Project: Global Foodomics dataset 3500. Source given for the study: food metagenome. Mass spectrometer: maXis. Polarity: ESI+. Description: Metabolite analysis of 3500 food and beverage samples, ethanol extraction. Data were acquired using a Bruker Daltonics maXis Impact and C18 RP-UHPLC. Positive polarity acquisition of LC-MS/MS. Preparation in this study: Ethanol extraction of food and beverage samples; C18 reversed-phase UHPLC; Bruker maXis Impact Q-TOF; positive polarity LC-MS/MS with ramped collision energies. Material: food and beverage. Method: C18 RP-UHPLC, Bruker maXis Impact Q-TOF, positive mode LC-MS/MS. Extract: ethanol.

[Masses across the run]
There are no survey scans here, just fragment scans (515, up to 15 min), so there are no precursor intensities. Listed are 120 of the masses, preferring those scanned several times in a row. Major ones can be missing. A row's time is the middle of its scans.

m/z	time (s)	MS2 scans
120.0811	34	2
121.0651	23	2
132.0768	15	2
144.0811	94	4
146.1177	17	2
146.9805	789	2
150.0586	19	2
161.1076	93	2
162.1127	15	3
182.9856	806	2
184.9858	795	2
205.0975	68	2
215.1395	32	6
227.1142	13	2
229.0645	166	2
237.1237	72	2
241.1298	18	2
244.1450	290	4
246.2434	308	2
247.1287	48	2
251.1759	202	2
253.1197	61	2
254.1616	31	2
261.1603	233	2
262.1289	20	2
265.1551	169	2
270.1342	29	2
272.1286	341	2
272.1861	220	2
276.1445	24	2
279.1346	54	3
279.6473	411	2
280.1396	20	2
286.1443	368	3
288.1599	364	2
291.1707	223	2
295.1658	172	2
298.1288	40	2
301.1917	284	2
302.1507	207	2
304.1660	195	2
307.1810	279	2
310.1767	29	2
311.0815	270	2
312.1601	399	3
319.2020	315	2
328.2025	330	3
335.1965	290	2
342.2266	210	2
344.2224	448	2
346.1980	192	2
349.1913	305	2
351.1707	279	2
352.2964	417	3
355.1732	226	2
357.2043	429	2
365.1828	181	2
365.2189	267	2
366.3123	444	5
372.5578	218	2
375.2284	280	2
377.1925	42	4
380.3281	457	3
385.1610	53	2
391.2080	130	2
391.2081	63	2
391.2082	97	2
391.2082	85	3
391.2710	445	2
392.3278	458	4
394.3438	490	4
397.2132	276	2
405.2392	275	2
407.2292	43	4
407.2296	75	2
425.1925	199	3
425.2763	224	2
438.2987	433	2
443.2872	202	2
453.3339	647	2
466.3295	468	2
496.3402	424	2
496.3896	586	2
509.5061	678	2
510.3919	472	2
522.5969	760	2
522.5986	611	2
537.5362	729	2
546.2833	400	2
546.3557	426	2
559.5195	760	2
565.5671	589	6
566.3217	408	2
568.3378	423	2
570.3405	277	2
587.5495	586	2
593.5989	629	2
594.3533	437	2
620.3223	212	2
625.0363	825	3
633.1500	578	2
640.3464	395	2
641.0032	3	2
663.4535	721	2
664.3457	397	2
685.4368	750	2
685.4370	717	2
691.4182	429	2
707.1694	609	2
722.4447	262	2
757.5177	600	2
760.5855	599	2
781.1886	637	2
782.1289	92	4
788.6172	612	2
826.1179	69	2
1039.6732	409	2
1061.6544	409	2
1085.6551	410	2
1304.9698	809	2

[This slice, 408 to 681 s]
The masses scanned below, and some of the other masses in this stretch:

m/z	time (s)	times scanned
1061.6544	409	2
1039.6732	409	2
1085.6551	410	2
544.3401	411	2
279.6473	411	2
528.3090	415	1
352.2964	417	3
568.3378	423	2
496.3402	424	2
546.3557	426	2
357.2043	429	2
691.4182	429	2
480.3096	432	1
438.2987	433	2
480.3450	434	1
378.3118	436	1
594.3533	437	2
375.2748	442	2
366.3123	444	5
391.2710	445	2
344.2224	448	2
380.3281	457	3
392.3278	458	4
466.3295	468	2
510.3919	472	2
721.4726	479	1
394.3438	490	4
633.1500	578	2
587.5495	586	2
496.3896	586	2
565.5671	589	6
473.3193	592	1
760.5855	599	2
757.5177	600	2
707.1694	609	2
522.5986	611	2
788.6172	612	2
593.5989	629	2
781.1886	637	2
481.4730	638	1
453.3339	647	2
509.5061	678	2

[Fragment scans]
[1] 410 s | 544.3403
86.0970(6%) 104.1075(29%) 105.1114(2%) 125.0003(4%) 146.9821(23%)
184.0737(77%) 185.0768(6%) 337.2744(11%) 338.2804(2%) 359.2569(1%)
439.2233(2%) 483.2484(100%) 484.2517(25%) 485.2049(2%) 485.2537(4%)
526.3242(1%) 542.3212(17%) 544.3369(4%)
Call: The ion is C28H51NO7P+. Some main peaks are unassigned, so the spectrum may be mixed.

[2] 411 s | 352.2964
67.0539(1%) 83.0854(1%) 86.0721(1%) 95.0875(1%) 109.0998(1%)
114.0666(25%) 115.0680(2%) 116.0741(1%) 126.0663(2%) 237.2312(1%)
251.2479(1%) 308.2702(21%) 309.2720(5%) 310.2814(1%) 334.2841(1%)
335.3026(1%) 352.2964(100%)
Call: Tentative composition C20H38N3O2+. (p = 0.74).
Annotated peaks:
- 86.0721 = C3H8N3+
- 114.0666 = C4H8N3O+
- 126.0663 = C5H8N3O+
- 308.2702 = C18H34N3O+ (loss of C2H4O)
- 352.2964 = precursor

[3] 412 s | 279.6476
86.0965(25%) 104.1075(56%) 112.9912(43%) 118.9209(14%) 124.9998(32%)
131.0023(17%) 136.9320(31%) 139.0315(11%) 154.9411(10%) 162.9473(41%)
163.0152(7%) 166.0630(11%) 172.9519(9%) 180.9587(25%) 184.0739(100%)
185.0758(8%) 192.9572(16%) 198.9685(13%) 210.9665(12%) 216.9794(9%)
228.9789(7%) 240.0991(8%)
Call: Reads as inorganic or metal-containing ion. This scan alone may not settle the call. (p = 0.77)

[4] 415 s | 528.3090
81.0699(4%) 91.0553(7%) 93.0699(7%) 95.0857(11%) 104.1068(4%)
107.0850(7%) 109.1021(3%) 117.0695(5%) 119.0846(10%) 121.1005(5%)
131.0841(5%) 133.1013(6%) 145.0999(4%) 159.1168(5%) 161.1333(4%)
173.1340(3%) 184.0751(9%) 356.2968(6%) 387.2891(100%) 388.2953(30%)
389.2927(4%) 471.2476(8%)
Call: The ion is C27H47NO7P+. (p = 1.00).
Annotated peaks:
- 81.0699 = C6H9+
- 91.0553 = C7H7+
- 93.0699 = C7H9+
- 95.0857 = C7H11+
- 107.0850 = C8H11+
- 117.0695 = C9H9+
- 121.1005 = C9H13+
- 133.1013 = C10H13+
- 159.1168 = C12H15+
- 161.1333 = C12H17+
- 184.0751 = C12H10NO+
- 356.2968 = C24H38NO+
- 387.2891 = C25H39O3+

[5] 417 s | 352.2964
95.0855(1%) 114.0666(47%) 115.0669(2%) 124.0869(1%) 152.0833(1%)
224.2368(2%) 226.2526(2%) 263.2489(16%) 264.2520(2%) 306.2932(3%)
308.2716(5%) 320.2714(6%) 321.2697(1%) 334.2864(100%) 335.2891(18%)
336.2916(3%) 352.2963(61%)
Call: Likely formula C20H37N3O2 ([M+H]+, ion C20H38N3O2+). (p = 0.82).
Annotated peaks:
- 114.0666 = C4H8N3O+
- 263.2489 = C17H31N2+ (loss of C3H7NO2)
- 320.2714 = C19H34N3O+ (loss of CH4O)
- 334.2864 = C20H36N3O+ (loss of H2O)
- 352.2963 = precursor

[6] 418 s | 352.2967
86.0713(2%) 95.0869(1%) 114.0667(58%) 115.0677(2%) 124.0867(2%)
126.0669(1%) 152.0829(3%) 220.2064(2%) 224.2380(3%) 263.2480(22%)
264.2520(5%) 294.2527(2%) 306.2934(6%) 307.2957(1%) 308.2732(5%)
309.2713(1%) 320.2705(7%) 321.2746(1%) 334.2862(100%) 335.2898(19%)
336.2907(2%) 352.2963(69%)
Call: Likely formula C20H37N3O2 ([M+H]+, ion C20H38N3O2+). (p = 0.82).
Annotated peaks:
- 114.0667 = C4H8N3O+
- 263.2480 = C17H31N2+ (loss of C3H7NO2)
- 320.2705 = C19H34N3O+ (loss of CH4O)
- 334.2862 = C20H36N3O+ (loss of H2O)
- 352.2963 = precursor

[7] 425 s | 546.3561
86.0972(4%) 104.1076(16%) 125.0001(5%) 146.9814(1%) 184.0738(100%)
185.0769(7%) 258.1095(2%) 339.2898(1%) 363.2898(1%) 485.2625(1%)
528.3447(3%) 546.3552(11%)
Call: [M+H]+ of LPC 20:3, C28H52NO7P (rule-based lipid annotation).
Annotated peaks:
- 86.0972 = C5H12N+
- 104.1076 = C5H14NO+
- 125.0001 = C2H6O4P+
- 184.0738 = C5H15NO4P+
- 546.3552 = precursor

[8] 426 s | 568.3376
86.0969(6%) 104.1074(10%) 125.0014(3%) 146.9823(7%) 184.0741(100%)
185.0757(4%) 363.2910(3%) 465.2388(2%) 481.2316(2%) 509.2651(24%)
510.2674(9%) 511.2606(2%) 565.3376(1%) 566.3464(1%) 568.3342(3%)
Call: Appears at about the same time as scan 7, and the two masses fit one molecule, C28H52NO7P, as [M+H]+ there and [M+Na]+ here. Going by this scan only: Probably LPC 22:6, C30H50NO7P, as [M+H]+. (p = 0.81).
Annotated peaks:
- 86.0969 = C5H12N+
- 104.1074 = C5H14NO+
- 184.0741 = C5H15NO4P+

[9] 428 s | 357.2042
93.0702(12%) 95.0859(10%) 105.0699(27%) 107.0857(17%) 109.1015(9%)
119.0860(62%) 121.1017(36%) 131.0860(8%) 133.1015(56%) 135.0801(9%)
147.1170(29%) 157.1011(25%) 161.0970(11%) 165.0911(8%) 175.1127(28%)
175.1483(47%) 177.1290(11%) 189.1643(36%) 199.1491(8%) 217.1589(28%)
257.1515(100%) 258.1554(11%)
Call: Likely formula C20H30O4 ([M+Na]+, ion C20H30NaO4+). (p = 0.90).
Annotated peaks:
- 93.0702 = C7H9+
- 95.0859 = C7H11+
- 105.0699 = C8H9+
- 107.0857 = C8H11+
- 109.1015 = C8H13+
- 119.0860 = C9H11+
- 121.1017 = C9H13+
- 131.0860 = C10H11+
- 133.1015 = C10H13+
- 135.0801 = C9H11O+
- 147.1170 = C11H15+
- 157.1011 = C12H13+
- 161.0970 = C11H13O+
- 165.0911 = C10H13O2+
- 175.1127 = C12H15O+
- 175.1483 = C13H19+
- 189.1643 = C14H21+
- 199.1491 = C15H19+
- 217.1589 = C15H21O+
- 257.1515 = C15H22NaO2+
Candidates for C20H30O4 [M+Na]+, with the chance of each:
- Crispanone, CC=C(C)C(=O)OC1C=C(C)CCC2(O)C(C(C)C)CC(=O)C12C 0.18
- Lapidine, CC=C(C)C(=O)OC1CC(C)=CC(=O)C2(C)CCC(O)(C(C)C)C12 0.09
- not listed 0.73

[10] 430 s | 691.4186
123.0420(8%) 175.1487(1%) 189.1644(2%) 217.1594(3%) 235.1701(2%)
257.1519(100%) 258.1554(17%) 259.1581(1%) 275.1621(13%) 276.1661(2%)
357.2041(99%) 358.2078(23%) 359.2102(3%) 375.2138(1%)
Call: Elutes with scan 9, and together they fit one molecule, C20H30O4, as [M+Na]+ there and [2M+Na]+ here. So this ion is probably C40H60NaO8+.
Annotated peaks:
- 123.0420 = C5H8NaO2+
- 257.1519 = C15H22NaO2+
- 275.1621 = C15H24NaO3+
- 357.2041 = C20H30NaO4+

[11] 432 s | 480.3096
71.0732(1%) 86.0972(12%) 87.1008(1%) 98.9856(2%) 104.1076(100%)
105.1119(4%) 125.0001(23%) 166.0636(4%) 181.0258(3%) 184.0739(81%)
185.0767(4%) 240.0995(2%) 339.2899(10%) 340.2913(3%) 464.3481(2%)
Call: The ion is C23H47NO7P+. (p = 1.00). Class: Glycerophospholipids.
Annotated peaks:
- 86.0972 = C5H12N+
- 104.1076 = C5H14NO+
- 125.0001 = C2H6O4P+
- 166.0636 = C5H13NO3P+
- 184.0739 = C5H15NO4P+
- 339.2899 = C21H39O3+

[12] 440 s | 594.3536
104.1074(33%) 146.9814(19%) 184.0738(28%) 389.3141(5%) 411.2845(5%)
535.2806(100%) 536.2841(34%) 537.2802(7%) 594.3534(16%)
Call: Probably LPC 22:4, C30H54NO7P, as [M+Na]+. (p = 0.73).
Annotated peaks:
- 104.1074 = C5H14NO+
- 146.9814 = C2H5NaO4P+
- 535.2806 = C27H45NaO7P+ (loss of C3H9N)
- 594.3534 = precursor

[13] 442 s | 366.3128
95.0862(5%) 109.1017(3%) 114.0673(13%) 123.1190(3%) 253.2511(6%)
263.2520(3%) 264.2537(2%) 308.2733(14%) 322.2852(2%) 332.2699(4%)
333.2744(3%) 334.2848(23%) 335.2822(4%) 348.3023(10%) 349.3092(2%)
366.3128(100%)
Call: Tentative composition C21H40N3O2+. (p = 0.87).
Annotated peaks:
- 95.0862 = C7H11+
- 109.1017 = C8H13+
- 114.0673 = C4H8N3O+
- 322.2852 = C19H36N3O+ (loss of C2H4O)
- 332.2699 = C20H34N3O+
- 334.2848 = C20H36N3O+ (loss of CH4O)
- 348.3023 = C21H38N3O+ (loss of H2O)
- 366.3128 = precursor

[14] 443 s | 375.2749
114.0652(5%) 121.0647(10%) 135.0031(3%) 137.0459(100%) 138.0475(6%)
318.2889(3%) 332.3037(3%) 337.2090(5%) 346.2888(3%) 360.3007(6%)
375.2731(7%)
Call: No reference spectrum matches. Formula: undetermined. Low-mass fragments fit 137.0459 C5H5N4O+, 121.0647 C8H9O+.

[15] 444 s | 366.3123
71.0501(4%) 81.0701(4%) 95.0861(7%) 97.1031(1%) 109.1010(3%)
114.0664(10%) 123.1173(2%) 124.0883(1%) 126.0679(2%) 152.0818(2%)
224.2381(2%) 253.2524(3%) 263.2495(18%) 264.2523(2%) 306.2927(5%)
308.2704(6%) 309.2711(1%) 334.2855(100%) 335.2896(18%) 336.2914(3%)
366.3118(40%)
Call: Likely formula C21H39N3O2 ([M+H]+, ion C21H40N3O2+). (p = 0.70).
Annotated peaks:
- 71.0501 = C4H7O+
- 95.0861 = C7H11+
- 114.0664 = C4H8N3O+
- 263.2495 = C17H31N2+
- 308.2704 = C18H34N3O+ (loss of C3H6O)
- 334.2855 = C20H36N3O+ (loss of CH4O)
- 366.3118 = precursor

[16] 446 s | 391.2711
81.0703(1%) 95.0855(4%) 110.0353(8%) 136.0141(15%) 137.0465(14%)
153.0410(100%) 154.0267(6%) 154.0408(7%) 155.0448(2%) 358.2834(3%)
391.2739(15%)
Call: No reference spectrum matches. Tentative formulas, best first: C21H35N4O3+ 0.68. Top candidate: [M+H]+ of C21H34N4O3. Assuming C21H35N4O3+: fragment formulas: 153.0410 C5H5N4O2+, 137.0465 C5H5N4O+, 110.0353 C4H4N3O+.

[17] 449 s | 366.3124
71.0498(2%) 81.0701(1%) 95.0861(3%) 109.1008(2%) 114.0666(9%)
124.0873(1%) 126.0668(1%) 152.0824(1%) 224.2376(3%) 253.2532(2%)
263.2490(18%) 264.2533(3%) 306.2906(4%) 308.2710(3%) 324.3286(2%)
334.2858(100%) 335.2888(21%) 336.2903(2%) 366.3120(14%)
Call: Likely formula C21H39N3O2 ([M+H]+, ion C21H40N3O2+). (p = 0.70).
Annotated peaks:
- 114.0666 = C4H8N3O+
- 263.2490 = C17H31N2+
- 306.2906 = C19H36N3+ (loss of C2H4O2)
- 334.2858 = C20H36N3O+ (loss of CH4O)
- 366.3120 = precursor

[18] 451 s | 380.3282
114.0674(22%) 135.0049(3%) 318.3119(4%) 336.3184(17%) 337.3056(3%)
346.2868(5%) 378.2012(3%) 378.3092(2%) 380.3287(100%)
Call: The ion is C22H42N3O2+. This scan alone may not settle the call.

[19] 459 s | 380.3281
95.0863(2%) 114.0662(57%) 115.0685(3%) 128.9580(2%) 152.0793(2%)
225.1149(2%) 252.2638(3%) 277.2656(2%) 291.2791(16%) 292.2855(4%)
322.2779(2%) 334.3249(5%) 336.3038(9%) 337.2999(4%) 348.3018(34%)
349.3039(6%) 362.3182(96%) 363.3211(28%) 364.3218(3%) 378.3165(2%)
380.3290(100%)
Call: Likely formula C22H41N3O2 ([M+H]+, ion C22H42N3O2+). (p = 0.90).
Annotated peaks:
- 114.0662 = C4H8N3O+
- 291.2791 = C19H35N2+ (loss of C3H7NO2)
- 348.3018 = C21H38N3O+ (loss of CH4O)
- 362.3182 = C22H40N3O+ (loss of H2O)
- 380.3290 = precursor

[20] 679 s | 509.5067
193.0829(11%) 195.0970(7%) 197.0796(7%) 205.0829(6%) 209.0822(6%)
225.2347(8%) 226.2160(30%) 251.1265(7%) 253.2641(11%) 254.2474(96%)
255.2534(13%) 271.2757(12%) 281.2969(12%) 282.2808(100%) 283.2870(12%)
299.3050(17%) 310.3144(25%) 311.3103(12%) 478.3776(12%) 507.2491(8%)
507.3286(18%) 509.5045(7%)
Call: Likely formula C32H64N2O2 ([M+H]+, ion C32H65N2O2+). (p = 0.92).
Annotated peaks:
- 253.2641 = C16H33N2+
- 254.2474 = C16H32NO+
- 271.2757 = C16H35N2O+
- 282.2808 = C18H36NO+
- 509.5045 = precursor
Candidates for C32H64N2O2 [M+H]+, with the chance of each:
- N-[2-(tetradecanoylamino)ethyl]hexadecanamide, CCCCCCCCCCCCCCCC(=O)NCCNC(=O)CCCCCCCCCCCCC 0.50
- not listed 0.50

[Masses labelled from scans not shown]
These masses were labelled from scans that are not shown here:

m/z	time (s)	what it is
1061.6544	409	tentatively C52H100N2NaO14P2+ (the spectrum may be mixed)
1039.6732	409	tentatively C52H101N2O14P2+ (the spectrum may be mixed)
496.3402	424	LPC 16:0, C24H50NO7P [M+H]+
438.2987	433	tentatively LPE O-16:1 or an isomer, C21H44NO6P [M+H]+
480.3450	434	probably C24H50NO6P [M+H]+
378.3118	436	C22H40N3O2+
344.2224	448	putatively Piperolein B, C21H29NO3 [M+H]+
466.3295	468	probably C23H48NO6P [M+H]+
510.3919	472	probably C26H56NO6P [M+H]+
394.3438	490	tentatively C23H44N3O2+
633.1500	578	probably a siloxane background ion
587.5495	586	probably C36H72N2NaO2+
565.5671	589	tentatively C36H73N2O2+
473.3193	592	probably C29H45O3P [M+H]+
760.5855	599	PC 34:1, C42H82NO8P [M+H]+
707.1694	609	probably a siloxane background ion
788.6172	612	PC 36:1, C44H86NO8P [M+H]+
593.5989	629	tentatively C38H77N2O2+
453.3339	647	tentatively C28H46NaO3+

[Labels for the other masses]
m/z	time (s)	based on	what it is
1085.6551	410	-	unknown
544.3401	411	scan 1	probably C28H51NO7P+ (the spectrum may be mixed)
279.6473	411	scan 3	probably an inorganic or metal-containing ion
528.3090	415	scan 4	C27H47NO7P+
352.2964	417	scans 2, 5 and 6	probably C20H37N3O2 [M+H]+
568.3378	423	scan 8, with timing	likely LPC 22:6, C30H50NO7P [M+H]+, though it may just be [M+Na]+ of the molecule that gives 546.3557 (LPC 20:3)
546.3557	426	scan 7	LPC 20:3, C28H52NO7P [M+H]+
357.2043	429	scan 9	probably C20H30O4 [M+Na]+
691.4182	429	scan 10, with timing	probably [2M+Na]+ of the molecule that gives 357.2043 (C20H30O4)
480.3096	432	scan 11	C23H47NO7P+
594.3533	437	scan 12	likely LPC 22:4, C30H54NO7P [M+Na]+
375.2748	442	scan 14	unknown
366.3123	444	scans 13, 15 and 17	probably C21H39N3O2 [M+H]+
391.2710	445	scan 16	unknown
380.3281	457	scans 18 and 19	probably C22H41N3O2 [M+H]+
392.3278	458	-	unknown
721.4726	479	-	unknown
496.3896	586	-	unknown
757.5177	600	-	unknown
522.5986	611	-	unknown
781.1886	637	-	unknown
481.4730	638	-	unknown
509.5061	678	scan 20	probably C32H64N2O2 [M+H]+

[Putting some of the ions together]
- At 429 s, 2 masses probably come from one molecule, C20H30O4: 357.2043 [M+Na]+ and 691.4182 [2M+Na]+.